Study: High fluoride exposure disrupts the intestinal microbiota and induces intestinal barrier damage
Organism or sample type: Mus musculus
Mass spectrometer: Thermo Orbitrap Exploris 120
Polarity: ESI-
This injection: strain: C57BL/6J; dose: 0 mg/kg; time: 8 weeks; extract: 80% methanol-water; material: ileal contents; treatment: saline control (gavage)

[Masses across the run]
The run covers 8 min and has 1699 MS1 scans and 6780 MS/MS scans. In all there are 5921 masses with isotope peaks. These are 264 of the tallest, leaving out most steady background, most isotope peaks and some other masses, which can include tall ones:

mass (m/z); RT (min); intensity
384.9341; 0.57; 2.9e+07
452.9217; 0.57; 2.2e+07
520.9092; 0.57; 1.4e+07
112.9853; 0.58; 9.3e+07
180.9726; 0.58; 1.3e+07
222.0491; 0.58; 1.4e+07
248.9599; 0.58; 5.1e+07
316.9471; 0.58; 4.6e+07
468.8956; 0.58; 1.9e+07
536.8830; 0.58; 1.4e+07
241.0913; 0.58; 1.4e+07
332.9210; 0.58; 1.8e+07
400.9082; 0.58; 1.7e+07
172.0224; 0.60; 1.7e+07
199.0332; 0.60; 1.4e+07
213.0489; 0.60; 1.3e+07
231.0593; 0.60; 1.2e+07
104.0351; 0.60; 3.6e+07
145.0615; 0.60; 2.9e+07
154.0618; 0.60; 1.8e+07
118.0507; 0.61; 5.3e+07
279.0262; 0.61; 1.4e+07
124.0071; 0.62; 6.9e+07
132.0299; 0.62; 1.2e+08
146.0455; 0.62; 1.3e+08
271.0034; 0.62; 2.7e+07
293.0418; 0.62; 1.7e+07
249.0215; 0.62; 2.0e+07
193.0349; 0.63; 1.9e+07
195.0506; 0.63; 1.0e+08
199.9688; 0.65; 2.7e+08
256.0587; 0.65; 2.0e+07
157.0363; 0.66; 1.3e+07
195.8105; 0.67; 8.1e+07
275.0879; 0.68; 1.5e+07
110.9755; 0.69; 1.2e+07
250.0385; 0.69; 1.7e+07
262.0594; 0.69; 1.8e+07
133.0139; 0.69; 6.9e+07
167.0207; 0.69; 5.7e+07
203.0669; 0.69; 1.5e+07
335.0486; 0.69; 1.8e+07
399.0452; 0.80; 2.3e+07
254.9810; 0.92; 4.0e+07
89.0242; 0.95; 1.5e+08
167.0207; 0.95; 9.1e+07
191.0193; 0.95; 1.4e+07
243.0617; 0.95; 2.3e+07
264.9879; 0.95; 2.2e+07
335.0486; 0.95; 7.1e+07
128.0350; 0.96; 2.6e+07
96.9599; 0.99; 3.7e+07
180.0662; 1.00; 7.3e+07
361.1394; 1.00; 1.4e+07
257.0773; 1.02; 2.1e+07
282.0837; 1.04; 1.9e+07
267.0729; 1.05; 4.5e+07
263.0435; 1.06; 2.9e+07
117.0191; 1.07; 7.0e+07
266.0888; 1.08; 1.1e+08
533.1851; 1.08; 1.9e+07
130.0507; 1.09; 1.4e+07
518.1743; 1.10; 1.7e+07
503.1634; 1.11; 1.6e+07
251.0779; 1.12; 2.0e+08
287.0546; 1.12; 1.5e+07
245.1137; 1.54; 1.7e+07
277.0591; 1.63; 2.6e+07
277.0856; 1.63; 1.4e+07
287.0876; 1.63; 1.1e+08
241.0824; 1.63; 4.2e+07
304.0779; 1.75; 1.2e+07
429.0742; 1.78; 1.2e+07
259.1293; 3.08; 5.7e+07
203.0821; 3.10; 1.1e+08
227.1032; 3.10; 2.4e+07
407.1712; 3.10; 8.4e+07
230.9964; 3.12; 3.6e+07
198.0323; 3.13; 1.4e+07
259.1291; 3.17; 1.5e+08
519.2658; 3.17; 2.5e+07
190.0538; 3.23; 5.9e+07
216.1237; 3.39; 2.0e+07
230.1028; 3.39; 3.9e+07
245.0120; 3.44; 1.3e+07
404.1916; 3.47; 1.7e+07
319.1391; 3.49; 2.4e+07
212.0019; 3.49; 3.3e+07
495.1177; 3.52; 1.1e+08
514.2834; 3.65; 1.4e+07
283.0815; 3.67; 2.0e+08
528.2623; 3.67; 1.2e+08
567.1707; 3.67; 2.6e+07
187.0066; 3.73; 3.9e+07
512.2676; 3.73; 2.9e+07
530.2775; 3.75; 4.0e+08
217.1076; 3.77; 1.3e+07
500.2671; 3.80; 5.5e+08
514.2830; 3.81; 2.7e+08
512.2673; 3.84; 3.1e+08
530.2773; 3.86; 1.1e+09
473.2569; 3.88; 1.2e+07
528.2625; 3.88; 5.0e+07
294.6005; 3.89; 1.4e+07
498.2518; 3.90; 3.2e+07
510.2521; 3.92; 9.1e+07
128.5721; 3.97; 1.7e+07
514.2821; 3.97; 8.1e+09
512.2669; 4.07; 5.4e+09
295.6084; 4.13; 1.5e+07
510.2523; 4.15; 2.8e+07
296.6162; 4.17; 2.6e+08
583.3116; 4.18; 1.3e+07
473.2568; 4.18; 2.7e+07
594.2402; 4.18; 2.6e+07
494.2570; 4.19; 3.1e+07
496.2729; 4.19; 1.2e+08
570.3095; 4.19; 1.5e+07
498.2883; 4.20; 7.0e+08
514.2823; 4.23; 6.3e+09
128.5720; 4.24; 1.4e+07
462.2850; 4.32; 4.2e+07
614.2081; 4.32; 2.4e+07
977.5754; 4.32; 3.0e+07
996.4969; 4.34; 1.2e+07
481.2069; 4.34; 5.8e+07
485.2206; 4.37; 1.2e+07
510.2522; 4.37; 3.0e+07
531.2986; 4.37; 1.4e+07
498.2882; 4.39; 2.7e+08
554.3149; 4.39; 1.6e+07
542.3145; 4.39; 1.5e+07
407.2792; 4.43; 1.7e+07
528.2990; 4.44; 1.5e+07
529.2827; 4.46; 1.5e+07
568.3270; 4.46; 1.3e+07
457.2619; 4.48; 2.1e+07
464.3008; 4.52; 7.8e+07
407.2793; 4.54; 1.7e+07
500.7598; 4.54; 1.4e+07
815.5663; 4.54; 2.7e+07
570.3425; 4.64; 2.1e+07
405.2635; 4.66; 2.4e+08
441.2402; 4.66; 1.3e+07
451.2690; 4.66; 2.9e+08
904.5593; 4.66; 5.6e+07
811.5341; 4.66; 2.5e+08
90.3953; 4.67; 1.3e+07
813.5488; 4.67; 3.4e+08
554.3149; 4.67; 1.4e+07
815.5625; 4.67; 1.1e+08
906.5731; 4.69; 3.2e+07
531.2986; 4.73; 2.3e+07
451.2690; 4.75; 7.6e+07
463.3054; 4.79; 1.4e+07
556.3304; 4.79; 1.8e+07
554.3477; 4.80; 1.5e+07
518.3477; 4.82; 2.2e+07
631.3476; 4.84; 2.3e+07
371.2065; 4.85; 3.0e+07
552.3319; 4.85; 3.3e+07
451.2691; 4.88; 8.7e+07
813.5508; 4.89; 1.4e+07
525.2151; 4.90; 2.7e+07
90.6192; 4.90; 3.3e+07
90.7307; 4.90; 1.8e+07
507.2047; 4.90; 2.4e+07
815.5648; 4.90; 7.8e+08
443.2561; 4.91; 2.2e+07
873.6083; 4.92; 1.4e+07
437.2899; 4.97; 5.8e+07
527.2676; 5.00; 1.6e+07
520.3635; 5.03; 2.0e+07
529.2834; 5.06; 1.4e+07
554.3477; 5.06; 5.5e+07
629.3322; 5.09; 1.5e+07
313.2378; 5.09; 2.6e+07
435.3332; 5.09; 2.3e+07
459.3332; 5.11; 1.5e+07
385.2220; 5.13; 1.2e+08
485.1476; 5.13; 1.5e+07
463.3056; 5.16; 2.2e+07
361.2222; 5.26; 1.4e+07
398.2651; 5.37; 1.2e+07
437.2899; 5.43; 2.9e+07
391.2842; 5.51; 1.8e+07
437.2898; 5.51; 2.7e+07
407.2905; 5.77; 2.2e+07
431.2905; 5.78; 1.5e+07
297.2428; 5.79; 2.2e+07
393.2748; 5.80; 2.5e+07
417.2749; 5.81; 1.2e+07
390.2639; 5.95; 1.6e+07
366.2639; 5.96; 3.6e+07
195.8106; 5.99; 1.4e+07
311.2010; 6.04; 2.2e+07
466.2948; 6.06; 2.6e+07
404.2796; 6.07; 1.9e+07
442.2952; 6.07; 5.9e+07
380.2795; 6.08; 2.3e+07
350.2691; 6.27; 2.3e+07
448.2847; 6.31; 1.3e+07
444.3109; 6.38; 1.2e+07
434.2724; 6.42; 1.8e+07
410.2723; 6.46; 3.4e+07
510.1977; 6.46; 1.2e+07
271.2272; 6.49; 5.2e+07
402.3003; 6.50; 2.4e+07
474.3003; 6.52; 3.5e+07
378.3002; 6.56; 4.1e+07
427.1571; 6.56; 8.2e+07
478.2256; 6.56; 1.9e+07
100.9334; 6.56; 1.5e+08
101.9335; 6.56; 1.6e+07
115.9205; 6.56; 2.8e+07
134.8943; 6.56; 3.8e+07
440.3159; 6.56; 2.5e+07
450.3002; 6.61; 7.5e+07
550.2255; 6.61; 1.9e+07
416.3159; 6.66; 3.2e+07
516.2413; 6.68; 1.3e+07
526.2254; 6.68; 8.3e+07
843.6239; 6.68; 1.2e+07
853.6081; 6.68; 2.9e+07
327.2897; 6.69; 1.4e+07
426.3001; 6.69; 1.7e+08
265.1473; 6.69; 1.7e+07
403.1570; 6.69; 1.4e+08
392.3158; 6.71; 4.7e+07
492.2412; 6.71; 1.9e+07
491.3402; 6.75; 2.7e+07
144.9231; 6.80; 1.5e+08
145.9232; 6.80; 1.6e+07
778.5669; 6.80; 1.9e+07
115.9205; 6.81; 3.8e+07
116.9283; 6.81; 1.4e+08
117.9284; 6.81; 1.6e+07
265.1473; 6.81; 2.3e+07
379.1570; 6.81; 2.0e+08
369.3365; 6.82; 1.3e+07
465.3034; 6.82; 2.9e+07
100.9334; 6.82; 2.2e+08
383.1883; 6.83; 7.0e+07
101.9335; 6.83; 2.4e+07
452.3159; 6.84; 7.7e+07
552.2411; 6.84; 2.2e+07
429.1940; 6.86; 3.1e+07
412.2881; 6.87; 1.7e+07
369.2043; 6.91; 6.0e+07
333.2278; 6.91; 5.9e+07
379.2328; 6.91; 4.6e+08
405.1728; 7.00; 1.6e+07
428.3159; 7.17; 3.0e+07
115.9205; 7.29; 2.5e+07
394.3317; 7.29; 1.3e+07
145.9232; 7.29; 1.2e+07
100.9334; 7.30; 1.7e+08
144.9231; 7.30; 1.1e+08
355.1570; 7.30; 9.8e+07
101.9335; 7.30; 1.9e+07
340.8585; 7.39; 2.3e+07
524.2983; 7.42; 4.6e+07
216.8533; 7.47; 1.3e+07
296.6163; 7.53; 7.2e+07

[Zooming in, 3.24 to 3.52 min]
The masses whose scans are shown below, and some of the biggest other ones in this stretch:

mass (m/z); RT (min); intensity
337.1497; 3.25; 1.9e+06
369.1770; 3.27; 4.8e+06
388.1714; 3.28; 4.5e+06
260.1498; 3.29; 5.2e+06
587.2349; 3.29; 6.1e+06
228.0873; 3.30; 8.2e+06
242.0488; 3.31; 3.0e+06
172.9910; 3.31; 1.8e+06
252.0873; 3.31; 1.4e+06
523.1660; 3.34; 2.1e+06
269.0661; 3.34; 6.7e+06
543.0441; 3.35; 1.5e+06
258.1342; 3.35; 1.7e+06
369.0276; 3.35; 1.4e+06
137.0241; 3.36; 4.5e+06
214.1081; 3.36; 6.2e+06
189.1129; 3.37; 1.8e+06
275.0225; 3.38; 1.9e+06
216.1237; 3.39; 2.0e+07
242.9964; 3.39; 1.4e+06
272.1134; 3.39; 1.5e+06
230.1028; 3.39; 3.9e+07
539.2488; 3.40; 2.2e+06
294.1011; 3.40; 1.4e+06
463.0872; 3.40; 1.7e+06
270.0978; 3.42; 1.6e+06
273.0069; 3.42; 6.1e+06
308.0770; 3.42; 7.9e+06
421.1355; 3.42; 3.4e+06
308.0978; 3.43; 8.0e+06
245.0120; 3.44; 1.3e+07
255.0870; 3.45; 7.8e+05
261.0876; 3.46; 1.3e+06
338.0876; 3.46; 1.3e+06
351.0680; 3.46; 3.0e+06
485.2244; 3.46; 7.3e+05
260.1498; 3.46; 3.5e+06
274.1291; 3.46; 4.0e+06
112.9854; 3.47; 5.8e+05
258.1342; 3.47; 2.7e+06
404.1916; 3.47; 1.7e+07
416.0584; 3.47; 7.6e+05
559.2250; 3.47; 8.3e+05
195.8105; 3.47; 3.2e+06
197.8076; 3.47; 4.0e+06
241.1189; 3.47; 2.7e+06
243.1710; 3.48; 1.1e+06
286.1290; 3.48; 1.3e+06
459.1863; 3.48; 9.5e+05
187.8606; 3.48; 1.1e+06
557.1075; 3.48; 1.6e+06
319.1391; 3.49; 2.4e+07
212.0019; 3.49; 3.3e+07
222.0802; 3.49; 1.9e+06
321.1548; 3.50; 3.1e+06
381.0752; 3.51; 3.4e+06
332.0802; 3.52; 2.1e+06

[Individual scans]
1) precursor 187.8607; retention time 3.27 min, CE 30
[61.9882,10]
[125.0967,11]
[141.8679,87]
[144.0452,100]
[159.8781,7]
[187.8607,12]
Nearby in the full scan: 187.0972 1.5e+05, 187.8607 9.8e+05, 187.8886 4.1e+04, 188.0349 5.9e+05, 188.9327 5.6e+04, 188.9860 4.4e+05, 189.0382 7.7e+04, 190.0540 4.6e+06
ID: Likely inorganic or metal-containing ion. This scan alone may not settle the call. (p = 0.78)

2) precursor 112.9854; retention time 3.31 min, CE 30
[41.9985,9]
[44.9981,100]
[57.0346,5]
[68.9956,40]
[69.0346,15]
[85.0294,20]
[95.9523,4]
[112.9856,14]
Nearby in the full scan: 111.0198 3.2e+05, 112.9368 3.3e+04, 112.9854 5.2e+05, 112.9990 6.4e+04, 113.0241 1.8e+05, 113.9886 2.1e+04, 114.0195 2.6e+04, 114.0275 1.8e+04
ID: C2F3O2-; most likely C2HF3O2 as [M-H]-. No structure assigned. Some main peaks are unassigned, so the spectrum may be mixed.

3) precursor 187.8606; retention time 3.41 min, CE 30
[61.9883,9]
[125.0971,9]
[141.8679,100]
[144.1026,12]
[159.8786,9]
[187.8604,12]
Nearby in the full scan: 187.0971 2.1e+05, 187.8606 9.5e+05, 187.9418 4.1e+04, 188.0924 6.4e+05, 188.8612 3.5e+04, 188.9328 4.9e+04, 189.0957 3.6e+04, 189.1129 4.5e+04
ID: Likely inorganic or metal-containing ion. (p = 0.80)

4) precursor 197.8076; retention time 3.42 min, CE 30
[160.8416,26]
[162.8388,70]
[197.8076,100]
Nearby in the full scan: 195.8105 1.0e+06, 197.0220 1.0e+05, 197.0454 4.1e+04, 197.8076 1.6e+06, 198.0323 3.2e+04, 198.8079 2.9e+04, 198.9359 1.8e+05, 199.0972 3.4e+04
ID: Likely inorganic or metal-containing ion. This scan alone may not settle the call. (p = 0.78)

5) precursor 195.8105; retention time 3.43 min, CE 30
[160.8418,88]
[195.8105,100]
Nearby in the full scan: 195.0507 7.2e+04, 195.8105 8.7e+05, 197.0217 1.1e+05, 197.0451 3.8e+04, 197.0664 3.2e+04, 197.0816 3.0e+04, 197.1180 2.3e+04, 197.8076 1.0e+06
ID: Likely inorganic or metal-containing ion. (p = 0.80)

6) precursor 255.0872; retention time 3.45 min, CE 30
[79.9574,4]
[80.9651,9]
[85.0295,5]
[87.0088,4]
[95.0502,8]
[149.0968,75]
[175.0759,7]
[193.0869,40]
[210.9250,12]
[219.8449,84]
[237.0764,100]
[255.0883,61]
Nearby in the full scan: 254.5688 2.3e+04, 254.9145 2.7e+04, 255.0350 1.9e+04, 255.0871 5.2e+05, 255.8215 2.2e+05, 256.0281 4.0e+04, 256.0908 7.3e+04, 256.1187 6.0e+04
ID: C12H15O6-; most likely C12H16O6 as [M-H]-. No structure assigned. (p = 0.98).
Annotated peaks: 85.0295 C4H5O2- | 87.0088 C3H3O3- | 95.0502 C6H7O- | 149.0968 C10H13O- | 175.0759 C11H11O2- (loss of CH4O4) | 193.0869 C11H13O3- (loss of CH2O3) | 237.0764 C12H13O5- (loss of H2O) | 255.0883 C12H15O6- precursor

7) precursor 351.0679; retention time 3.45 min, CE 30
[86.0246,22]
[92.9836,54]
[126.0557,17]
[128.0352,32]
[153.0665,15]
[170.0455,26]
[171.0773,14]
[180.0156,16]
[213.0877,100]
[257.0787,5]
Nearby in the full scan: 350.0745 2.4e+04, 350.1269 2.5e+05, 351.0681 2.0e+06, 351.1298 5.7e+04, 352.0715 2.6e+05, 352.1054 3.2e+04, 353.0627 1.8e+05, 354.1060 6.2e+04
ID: C12H19N2O6S2-; most likely C12H20N2O6S2 as [M-H]-. No structure assigned. (p = 0.99).
Annotated peaks: 86.0246 C3H4NO2- | 126.0557 C6H8NO2- | 128.0352 C5H6NO3- | 153.0665 C7H9N2O2- | 170.0455 C7H8NO4- | 171.0773 C7H11N2O3- | 180.0156 C5H10NO2S2- | 213.0877 C9H13N2O4-

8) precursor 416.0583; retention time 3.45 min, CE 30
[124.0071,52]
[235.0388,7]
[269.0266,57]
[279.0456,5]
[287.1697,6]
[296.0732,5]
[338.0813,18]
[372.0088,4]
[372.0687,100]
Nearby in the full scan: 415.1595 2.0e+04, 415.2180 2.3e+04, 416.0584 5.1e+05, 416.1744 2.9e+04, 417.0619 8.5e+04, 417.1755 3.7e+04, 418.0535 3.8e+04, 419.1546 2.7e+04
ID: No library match. Formula: undetermined. Precursor loses CO2 to 372.0687.

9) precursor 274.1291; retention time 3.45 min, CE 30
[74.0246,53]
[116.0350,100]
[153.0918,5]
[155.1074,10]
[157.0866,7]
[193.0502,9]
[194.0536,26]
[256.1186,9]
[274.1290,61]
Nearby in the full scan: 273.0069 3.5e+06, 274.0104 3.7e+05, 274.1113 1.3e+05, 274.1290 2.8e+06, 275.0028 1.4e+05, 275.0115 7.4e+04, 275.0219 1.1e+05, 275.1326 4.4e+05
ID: The ion is C12H20NO6-. (p = 1.00).
Annotated peaks: 74.0246 C2H4NO2- | 116.0350 C4H6NO3- | 153.0918 C9H13O2- | 155.1074 C9H15O2- | 157.0866 C8H13O3- | 193.0502 C10H9O4- | 256.1186 C12H18NO5- (loss of H2O) | 274.1290 C12H20NO6- precursor

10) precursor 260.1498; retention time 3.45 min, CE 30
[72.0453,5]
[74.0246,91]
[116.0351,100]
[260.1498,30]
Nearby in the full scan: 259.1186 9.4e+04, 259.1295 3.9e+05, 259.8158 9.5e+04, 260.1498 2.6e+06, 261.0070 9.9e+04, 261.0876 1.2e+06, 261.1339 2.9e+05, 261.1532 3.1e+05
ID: C12H22NO5-; most likely C12H23NO5 as [M-H]-. No structure assigned. (p = 0.99).
Annotated peaks: 72.0453 C3H6NO- | 74.0246 C2H4NO2- | 116.0351 C4H6NO3- | 260.1498 C12H22NO5- precursor

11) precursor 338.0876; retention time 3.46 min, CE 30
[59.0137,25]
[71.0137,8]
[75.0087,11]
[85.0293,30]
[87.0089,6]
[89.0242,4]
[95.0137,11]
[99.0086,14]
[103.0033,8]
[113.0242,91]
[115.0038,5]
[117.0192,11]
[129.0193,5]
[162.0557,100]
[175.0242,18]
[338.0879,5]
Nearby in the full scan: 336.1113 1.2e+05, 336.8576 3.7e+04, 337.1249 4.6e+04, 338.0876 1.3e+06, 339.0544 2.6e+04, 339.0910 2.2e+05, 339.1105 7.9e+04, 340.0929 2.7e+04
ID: C15H16NO8-; most likely C15H17NO8 as [M-H]-. No structure assigned. (p = 0.98).
Annotated peaks: 59.0137 C2H3O2- | 71.0137 C3H3O2- | 75.0087 C2H3O3- | 85.0293 C4H5O2- | 87.0089 C3H3O3- | 89.0242 C3H5O3- | 95.0137 C5H3O2- | 99.0086 C4H3O3- | 103.0033 C3H3O4- | 113.0242 C5H5O3- | 115.0038 C4H3O4- | 117.0192 C4H5O4- | 129.0193 C5H5O4- | 162.0557 C9H8NO2- | 175.0242 C6H7O6- | 338.0879 C15H16NO8- precursor

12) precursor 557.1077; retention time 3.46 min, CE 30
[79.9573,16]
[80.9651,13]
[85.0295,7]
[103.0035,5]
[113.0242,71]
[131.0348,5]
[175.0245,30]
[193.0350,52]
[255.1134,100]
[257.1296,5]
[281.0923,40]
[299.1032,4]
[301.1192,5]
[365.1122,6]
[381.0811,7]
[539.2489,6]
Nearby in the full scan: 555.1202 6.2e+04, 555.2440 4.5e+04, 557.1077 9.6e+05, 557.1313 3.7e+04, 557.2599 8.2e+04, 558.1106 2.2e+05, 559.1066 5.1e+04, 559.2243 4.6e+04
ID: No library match. Formula: undetermined.

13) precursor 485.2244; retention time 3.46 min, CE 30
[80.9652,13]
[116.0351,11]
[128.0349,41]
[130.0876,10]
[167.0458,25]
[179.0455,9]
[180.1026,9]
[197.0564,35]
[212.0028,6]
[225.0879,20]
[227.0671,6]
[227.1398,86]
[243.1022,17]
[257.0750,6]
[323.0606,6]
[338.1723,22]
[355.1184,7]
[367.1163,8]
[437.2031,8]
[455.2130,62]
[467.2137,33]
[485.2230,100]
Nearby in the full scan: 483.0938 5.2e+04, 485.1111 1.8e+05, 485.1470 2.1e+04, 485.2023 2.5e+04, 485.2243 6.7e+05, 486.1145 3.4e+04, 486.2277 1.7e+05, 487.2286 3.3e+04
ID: C21H33N4O9-; most likely C21H34N4O9 as [M-H]-. No structure assigned. (p = 0.99).
Annotated peaks: 116.0351 C4H6NO3- | 128.0349 C5H6NO3- | 130.0876 C6H12NO2- | 167.0458 C7H7N2O3- | 179.0455 C8H7N2O3- | 180.1026 C10H14NO2- | 197.0564 C8H9N2O4- | 225.0879 C10H13N2O4- | 227.0671 C9H11N2O5- | 227.1398 C11H19N2O3- | 243.1022 C15H15O3- | 338.1723 C16H24N3O5- | 437.2031 C20H29N4O7- (loss of CH4O2) | 455.2130 C20H31N4O8- (loss of CH2O) | 467.2137 C21H31N4O8- (loss of H2O) | 485.2230 C21H33N4O9- precursor

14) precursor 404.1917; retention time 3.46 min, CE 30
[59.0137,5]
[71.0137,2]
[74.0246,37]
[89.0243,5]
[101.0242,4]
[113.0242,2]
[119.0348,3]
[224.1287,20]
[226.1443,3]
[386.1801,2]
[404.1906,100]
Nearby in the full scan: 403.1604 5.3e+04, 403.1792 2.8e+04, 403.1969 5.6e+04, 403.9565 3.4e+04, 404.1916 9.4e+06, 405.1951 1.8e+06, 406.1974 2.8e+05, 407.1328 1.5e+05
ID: The ion is C18H30NO9-. (p = 0.98).
Annotated peaks: 59.0137 C2H3O2- | 71.0137 C3H3O2- | 74.0246 C2H4NO2- | 89.0243 C3H5O3- | 101.0242 C4H5O3- | 113.0242 C5H5O3- | 119.0348 C4H7O4- | 224.1287 C12H18NO3- | 226.1443 C12H20NO3- | 404.1906 C18H30NO9- precursor

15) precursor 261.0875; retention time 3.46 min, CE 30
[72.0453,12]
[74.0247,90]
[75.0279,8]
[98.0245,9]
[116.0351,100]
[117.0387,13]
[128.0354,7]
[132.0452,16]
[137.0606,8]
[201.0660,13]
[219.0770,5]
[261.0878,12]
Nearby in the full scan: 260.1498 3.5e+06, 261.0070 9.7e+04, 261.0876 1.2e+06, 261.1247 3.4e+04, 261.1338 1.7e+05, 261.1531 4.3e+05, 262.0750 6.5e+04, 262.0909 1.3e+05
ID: The ion is C13H13N2O4-. (p = 1.00).
Annotated peaks: 72.0453 C3H6NO- | 74.0247 C2H4NO2- | 98.0245 C4H4NO2- | 116.0351 C4H6NO3- | 128.0354 C5H6NO3- | 132.0452 C8H6NO- | 137.0606 C8H9O2- | 201.0660 C11H9N2O2- (loss of C2H4O2) | 219.0770 C11H11N2O3- (loss of C2H2O) | 261.0878 C13H13N2O4- precursor

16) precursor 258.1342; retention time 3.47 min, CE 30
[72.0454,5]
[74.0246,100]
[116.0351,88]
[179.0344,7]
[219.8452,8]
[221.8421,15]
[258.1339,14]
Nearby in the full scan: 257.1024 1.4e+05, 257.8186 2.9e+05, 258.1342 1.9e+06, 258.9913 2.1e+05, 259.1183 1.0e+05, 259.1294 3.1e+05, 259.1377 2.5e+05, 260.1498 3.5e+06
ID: C12H20NO5-; most likely C12H21NO5 as [M-H]-. No structure assigned. (p = 0.99).
Annotated peaks: 72.0454 C3H6NO- | 74.0246 C2H4NO2- | 116.0351 C4H6NO3- | 258.1339 C12H20NO5- precursor

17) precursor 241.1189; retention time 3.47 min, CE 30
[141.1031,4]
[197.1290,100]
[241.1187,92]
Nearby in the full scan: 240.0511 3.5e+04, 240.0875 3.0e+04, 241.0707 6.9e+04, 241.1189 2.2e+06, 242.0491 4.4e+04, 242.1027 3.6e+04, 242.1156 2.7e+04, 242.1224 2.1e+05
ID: The ion is C11H17N2O4-. (p = 1.00).
Annotated peaks: 141.1031 C7H13N2O- | 197.1290 C10H17N2O2- (loss of CO2) | 241.1187 C11H17N2O4- precursor

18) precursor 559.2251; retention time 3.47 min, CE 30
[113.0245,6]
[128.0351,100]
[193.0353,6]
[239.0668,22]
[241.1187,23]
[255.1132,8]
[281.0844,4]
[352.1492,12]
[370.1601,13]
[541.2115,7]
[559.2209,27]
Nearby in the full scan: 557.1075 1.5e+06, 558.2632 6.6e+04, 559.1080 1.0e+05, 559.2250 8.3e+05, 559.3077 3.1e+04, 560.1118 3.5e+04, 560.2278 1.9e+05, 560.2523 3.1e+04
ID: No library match. Tentative formulas, best first: C30H34F3N2O3S- 0.38.

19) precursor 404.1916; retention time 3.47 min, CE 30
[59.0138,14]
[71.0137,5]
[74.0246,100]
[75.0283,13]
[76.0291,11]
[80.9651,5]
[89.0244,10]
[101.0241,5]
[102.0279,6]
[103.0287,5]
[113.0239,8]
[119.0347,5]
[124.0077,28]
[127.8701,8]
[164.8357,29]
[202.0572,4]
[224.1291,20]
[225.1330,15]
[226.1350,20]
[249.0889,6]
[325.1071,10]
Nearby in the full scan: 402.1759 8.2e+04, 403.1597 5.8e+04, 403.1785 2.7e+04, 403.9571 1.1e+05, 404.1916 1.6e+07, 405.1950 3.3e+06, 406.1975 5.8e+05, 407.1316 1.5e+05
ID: C18H30NO9-; most likely C18H31NO9 as [M-H]-. No structure assigned. (p = 0.91).
Annotated peaks: 59.0138 C2H3O2- | 71.0137 C3H3O2- | 74.0246 C2H4NO2- | 89.0244 C3H5O3- | 101.0241 C4H5O3- | 113.0239 C5H5O3- | 119.0347 C4H7O4- | 202.0572 C4H12NO8- | 224.1291 C12H18NO3- | 225.1330 C9H21O6- | 226.1350 C16H18O-•

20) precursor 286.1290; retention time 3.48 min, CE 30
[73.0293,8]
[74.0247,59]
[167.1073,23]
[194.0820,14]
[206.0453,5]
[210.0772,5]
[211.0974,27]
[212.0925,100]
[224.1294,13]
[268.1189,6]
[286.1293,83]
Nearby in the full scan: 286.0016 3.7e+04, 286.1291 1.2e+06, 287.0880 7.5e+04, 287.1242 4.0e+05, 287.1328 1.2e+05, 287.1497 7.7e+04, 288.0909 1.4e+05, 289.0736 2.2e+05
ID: The ion is C13H20NO6-. (p = 1.00).
Annotated peaks: 73.0293 C3H5O2- | 74.0247 C2H4NO2- | 167.1073 C10H15O2- | 194.0820 C10H12NO3- (loss of C3H8O3) | 206.0453 C10H8NO4- | 210.0772 C10H12NO4- (loss of C3H8O2) | 211.0974 C11H15O4- (loss of C2H5NO2) | 212.0925 C10H14NO4- (loss of C3H6O2) | 224.1294 C12H18NO3- (loss of CH2O3) | 268.1189 C13H18NO5- (loss of H2O) | 286.1293 C13H20NO6- precursor

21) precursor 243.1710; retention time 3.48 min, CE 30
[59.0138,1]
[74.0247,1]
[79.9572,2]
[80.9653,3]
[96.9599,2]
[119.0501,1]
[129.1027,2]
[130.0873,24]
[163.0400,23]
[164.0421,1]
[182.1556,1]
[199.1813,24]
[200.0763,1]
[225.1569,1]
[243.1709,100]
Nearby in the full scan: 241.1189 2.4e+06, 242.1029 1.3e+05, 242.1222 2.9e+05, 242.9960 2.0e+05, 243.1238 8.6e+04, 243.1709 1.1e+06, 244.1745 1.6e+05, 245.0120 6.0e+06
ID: C12H23N2O3-; most likely C12H24N2O3 as [M-H]-. No structure assigned. (p = 0.99).
Chance of each structure for C12H24N2O3 [M-H]-: H-Leu-Ile-OH, CCC(C)C(NC(=O)C(N)CC(C)C)C(=O)O: 0.07 | H-Ile-Leu-OH, CCC(C)C(N)C(=O)NC(CC(C)C)C(=O)O: 0.04 | Leucylleucine, CC(C)CC(N)C(=O)NC(CC(C)C)C(=O)O: 0.03 | other: 0.86
Annotated peaks: 59.0138 C2H3O2- | 74.0247 C2H4NO2- | 119.0501 C8H7O- | 129.1027 C6H13N2O- | 130.0873 C6H12NO2- | 182.1556 C11H20NO- (loss of CH3NO2) | 199.1813 C11H23N2O- (loss of CO2) | 243.1709 C12H23N2O3- precursor

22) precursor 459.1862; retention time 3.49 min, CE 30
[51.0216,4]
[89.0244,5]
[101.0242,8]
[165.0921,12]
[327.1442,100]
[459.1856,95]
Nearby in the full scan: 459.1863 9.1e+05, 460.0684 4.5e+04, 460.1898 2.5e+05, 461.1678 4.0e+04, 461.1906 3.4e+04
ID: CC(CCc1ccc(O)cc1)OC1OC(COC2OCC(O)(CO)C2O)C(O)C(O)C1O or a close isomer (C21H32O11, [M-H]-). (p = 1.00).
Chance of each structure for C21H32O11 [M-H]-: CC(CCc1ccc(O)cc1)OC1OC(COC2OCC(O)(CO)C2O)C(O)C(O)C1O: 0.15 | CC(CCc1ccc(O)cc1)OC1OC(COC2OCC(O)C(O)C2O)C(O)C(O)C1O: 0.13 | CC(CCc1ccc(O)cc1)OC1OC(COC2OC(CO)C(O)C2O)C(O)C(O)C1O: 0.08 | other: 0.64
Annotated peaks: 89.0244 C3H5O3- | 101.0242 C4H5O3- | 165.0921 C10H13O2- | 327.1442 C16H23O7- | 459.1856 C21H31O11- precursor

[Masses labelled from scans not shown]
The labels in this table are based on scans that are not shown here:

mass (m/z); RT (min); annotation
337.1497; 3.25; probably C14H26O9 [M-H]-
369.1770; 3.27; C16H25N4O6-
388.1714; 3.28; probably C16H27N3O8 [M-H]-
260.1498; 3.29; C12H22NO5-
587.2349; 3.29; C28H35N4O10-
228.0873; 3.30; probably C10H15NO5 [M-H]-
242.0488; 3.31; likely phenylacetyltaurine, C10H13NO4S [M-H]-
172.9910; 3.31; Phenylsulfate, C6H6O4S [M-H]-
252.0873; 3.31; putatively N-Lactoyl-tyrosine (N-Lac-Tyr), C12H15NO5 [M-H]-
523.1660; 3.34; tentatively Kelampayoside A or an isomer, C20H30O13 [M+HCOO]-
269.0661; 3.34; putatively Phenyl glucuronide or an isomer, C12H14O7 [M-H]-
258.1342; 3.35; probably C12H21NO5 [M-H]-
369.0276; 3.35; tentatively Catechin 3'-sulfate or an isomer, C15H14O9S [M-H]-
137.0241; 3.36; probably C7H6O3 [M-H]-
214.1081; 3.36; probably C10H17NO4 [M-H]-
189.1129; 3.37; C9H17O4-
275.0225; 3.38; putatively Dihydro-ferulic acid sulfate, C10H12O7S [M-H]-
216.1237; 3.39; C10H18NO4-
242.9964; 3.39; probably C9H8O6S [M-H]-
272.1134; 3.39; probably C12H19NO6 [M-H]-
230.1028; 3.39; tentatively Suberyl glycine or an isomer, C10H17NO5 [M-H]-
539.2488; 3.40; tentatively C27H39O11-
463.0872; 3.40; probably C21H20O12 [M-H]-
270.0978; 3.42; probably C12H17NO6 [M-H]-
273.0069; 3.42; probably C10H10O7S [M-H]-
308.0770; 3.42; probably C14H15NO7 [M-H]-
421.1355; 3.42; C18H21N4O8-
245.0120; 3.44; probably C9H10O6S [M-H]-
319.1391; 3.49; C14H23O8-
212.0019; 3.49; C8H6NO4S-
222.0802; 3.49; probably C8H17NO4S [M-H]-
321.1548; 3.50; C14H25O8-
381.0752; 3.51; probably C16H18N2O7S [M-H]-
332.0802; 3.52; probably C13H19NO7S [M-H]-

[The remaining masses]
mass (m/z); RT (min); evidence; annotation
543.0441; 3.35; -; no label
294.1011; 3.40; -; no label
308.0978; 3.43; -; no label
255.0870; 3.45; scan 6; probably C12H16O6 [M-H]-
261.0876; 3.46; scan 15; C13H13N2O4-
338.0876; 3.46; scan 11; probably C15H17NO8 [M-H]-
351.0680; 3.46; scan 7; probably C12H20N2O6S2 [M-H]-
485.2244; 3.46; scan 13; probably C21H34N4O9 [M-H]-
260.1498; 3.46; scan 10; probably C12H23NO5 [M-H]-
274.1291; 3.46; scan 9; C12H20NO6-
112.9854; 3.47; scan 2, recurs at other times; probably C2HF3O2 [M-H]- (the spectrum may be mixed) (perhaps background, or a peak's tail)
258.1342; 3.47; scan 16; probably C12H21NO5 [M-H]-
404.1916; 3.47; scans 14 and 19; probably C18H31NO9 [M-H]-
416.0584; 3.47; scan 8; no label
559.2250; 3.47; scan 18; no label
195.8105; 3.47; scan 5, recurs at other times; probably an inorganic or metal-containing ion (perhaps background, or a peak's tail)
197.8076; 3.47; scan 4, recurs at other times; probably an inorganic or metal-containing ion (perhaps background, or a peak's tail)
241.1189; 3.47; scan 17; C11H17N2O4-
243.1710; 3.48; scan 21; probably C12H24N2O3 [M-H]-
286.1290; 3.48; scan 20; C13H20NO6-
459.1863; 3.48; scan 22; CC(CCc1ccc(O)cc1)OC1OC(COC2OCC(O)(CO)C2O)C(O)C(O)C1O or an isomer, C21H32O11 [M-H]-
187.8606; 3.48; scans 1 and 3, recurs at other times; probably an inorganic or metal-containing ion (perhaps background, or a peak's tail)
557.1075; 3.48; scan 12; no label